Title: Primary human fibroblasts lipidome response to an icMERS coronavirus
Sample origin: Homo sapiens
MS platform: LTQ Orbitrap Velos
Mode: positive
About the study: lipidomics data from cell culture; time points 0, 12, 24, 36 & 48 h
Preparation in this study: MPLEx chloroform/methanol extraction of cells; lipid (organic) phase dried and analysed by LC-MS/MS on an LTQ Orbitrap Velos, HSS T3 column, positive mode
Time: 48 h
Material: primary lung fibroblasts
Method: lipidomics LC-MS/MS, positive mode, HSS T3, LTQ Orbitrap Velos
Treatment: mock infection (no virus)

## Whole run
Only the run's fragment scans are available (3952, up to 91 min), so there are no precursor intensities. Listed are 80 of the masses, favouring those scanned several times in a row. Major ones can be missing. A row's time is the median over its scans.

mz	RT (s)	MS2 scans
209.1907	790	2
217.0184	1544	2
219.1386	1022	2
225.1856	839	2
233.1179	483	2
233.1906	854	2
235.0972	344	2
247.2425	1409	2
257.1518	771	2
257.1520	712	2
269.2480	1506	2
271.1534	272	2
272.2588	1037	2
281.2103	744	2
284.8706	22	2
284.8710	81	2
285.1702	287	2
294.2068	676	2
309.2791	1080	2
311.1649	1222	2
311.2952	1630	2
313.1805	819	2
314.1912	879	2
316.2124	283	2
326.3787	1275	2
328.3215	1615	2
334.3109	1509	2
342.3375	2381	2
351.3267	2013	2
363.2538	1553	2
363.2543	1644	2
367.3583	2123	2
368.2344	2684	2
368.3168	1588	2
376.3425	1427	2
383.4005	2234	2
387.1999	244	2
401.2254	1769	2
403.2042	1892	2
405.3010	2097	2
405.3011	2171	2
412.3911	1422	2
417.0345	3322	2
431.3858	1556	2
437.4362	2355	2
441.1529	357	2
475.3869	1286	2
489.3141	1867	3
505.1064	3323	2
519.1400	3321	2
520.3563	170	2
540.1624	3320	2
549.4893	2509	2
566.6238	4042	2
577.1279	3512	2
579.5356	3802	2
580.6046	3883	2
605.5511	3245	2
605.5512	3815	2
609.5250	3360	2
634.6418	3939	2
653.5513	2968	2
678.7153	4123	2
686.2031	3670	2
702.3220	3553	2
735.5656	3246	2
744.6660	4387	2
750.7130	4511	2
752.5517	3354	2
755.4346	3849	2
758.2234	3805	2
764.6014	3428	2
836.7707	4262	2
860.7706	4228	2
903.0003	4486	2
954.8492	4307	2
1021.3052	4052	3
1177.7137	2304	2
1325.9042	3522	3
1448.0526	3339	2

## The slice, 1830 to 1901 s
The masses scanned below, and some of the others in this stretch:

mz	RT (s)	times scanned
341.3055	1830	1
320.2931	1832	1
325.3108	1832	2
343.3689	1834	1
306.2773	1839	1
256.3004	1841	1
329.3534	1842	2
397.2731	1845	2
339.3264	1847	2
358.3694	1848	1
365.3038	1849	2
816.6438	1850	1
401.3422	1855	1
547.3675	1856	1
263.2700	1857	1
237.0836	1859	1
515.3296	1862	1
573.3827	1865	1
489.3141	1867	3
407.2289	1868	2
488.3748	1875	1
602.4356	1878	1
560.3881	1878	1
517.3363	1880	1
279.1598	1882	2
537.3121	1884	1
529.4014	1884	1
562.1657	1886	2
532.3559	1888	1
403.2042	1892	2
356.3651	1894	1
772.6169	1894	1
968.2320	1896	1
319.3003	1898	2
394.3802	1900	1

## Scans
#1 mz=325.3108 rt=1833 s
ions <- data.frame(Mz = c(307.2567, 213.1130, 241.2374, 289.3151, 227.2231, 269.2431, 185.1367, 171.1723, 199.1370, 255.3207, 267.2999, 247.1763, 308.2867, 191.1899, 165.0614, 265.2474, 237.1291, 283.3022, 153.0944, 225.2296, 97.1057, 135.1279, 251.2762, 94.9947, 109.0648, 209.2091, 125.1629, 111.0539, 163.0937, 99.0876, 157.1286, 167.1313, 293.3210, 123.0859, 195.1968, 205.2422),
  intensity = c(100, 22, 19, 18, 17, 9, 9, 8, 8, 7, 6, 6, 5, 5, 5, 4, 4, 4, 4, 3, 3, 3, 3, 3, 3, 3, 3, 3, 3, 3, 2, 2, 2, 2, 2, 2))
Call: Composition C21H41O2+; not identified further. This scan alone may not settle the call. Some main peaks are unassigned, so the spectrum may be mixed.

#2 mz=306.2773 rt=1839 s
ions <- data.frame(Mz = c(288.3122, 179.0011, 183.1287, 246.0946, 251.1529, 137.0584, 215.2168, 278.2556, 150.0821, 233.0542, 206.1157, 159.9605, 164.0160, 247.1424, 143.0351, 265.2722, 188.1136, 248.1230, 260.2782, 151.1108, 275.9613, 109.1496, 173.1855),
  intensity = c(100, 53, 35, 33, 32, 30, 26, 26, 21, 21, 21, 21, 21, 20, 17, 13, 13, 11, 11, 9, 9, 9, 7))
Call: Best ion formula, uncertain: C18H37NNaO+. Another ion of the same compound would help confirm this. Some main peaks are unassigned, so the spectrum may be mixed.

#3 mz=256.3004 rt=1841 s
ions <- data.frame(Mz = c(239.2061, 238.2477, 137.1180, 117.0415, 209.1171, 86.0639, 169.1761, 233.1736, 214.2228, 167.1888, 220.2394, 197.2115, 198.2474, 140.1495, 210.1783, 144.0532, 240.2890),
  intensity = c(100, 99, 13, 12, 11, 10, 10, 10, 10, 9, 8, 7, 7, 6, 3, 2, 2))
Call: Best ion formula, uncertain: C17H38N+. Some main peaks are unassigned, so the spectrum may be mixed.

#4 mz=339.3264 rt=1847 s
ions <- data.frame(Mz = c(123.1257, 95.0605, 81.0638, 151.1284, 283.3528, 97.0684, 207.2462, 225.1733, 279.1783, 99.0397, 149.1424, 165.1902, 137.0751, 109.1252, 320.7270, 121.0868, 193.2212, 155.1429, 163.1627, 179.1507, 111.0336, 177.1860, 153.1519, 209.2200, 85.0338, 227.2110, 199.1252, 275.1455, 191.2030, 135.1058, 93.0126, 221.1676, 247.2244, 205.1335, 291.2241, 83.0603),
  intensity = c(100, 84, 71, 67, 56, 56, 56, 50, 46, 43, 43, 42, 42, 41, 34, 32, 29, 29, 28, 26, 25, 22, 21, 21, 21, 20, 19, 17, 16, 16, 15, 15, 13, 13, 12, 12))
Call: Best ion formula, uncertain: C22H43O2+. Some main peaks are unassigned, so the spectrum may be mixed.

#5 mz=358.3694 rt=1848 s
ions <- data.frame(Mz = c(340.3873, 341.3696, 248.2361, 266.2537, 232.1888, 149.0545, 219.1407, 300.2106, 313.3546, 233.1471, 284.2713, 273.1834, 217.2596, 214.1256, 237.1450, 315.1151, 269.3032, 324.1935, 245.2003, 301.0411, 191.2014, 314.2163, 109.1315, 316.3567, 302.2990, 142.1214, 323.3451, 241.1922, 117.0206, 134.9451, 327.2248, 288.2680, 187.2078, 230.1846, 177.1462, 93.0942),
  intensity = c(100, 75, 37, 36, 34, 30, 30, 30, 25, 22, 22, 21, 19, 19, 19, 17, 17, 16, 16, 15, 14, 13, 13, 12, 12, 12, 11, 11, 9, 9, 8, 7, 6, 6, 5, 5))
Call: Best ion formula, uncertain: C22H48NO2+.

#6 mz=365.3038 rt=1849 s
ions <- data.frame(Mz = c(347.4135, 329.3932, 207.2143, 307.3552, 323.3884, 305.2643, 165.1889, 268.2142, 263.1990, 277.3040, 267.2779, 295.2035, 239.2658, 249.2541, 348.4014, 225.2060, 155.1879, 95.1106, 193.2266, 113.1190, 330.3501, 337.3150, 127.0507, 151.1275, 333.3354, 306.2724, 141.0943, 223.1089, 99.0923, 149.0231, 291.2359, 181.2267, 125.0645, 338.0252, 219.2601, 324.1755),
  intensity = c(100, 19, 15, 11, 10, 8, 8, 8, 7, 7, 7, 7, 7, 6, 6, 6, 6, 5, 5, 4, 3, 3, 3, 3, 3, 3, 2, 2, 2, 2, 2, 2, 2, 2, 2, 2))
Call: Best ion formula, uncertain: C23H41O3+. This scan alone may not settle the call. Some main peaks are unassigned, so the spectrum may be mixed.

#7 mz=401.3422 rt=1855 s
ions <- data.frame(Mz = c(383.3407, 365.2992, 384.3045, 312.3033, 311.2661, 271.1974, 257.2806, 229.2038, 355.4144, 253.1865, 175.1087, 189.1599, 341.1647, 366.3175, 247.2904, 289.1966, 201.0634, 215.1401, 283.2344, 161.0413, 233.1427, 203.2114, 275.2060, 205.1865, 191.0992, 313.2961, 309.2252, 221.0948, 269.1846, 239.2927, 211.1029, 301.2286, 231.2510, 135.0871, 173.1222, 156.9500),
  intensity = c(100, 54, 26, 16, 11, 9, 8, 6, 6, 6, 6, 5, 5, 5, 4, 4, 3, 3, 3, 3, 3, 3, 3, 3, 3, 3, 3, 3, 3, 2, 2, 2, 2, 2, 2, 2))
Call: Composition C27H45O2+; not identified further. This scan alone may not settle the call. Some main peaks are unassigned, so the spectrum may be mixed.

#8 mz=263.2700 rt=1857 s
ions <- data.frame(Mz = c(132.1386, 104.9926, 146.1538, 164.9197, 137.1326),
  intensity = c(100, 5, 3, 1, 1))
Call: Best ion formula, uncertain: C14H35N2O2+. (p = 0.74).
Peaks:
- m/z 132.1386 C7H18NO+ loss of C7H17NO

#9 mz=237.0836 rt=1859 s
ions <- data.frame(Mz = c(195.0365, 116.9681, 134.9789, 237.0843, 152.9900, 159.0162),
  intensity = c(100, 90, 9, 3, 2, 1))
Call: Reads as inorganic or metal-containing ion. (p = 0.93)

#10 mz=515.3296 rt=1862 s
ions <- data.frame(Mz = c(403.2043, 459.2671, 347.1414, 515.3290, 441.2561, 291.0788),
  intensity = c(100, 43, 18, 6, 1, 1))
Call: Ion C31H48O4P+, likely [M+H]+ of C31H47O4P; structure open. (p = 0.85).
Peaks:
- m/z 515.3290 C31H48O4P+ (precursor)
- m/z 459.2671 C27H40O4P+ loss of C4H8
- m/z 403.2043 C23H32O4P+ loss of C8H16
- m/z 347.1414 C19H24O4P+ loss of C12H24

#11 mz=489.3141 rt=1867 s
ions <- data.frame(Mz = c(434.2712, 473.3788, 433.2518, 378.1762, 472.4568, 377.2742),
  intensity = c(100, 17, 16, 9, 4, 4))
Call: Composition C29H46O4P+; not identified further. This scan alone may not settle the call.

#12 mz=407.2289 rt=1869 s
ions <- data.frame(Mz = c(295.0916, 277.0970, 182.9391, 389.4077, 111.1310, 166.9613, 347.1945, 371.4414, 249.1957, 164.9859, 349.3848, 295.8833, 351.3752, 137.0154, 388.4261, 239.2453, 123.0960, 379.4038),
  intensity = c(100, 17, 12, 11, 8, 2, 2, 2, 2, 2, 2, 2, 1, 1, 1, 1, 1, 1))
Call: Composition C20H39O4S2+; not identified further. This scan alone may not settle the call. Some main peaks are unassigned, so the spectrum may be mixed.

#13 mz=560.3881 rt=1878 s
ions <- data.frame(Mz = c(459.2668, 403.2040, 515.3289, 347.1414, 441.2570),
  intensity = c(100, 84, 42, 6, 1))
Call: Precursor loses C2H7N to 515.3289. Candidate ion formulas, none certain: C33H55NO4P+, score 0.16.

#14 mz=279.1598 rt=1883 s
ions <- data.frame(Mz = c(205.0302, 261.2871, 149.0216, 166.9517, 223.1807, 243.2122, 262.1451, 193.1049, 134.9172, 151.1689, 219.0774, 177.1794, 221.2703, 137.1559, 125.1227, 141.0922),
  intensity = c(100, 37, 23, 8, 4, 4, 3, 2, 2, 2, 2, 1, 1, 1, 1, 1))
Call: Composition C16H23O4+; not identified further. This scan alone may not settle the call. Some main peaks are unassigned, so the spectrum may be mixed.

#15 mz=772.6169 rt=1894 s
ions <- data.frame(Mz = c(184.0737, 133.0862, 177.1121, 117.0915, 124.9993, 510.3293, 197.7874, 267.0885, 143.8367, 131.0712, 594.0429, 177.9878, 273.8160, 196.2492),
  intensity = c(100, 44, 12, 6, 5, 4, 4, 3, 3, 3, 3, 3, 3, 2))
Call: Fragments with one fitting formula: 133.0862 C6H13O3+, 117.0915 C6H13O2+. Often a marker: 133.0862 (polyethylene glycol unit); isomers are possible.

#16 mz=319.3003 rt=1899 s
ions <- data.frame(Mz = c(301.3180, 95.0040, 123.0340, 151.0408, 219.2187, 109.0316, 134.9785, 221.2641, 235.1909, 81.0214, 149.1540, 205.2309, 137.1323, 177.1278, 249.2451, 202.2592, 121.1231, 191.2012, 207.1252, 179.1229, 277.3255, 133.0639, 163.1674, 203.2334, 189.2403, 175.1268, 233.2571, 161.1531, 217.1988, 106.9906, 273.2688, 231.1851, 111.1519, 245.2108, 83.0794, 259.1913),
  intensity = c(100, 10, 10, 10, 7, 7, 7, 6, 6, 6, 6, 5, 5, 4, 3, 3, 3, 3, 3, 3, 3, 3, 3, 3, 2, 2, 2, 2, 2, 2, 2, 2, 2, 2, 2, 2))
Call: Composition C22H39O+; not identified further. This scan alone may not settle the call. Some main peaks are unassigned, so the spectrum may be mixed.

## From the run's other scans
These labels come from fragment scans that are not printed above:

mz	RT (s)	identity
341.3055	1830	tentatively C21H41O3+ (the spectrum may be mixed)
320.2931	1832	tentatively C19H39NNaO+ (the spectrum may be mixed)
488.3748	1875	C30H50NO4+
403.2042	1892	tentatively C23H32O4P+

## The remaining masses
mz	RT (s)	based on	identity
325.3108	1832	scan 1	probably C21H41O2+ (the spectrum may be mixed)
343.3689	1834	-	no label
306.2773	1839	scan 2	tentatively C18H37NNaO+ (the spectrum may be mixed)
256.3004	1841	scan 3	tentatively C17H38N+ (the spectrum may be mixed)
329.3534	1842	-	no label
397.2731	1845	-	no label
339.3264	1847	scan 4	tentatively C22H43O2+ (the spectrum may be mixed)
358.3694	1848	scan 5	tentatively C22H48NO2+
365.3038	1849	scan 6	tentatively C23H41O3+ (the spectrum may be mixed)
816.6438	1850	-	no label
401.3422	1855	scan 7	probably C27H45O2+ (the spectrum may be mixed)
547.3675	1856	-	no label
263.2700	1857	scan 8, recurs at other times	tentatively C14H35N2O2+ (perhaps background, or a peak's tail)
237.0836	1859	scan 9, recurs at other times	probably an inorganic or metal-containing ion (perhaps background, or a peak's tail)
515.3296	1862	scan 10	probably C31H47O4P [M+H]+
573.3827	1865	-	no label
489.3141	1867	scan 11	probably C29H46O4P+
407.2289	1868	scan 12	probably C20H39O4S2+ (the spectrum may be mixed)
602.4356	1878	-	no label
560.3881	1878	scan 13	no label
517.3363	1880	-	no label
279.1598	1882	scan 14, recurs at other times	probably C16H23O4+ (the spectrum may be mixed) (perhaps background, or a peak's tail)
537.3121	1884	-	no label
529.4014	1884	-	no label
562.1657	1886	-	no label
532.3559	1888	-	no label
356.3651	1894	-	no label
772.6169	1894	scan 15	no label
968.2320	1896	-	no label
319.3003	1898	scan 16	probably C22H39O+ (the spectrum may be mixed)
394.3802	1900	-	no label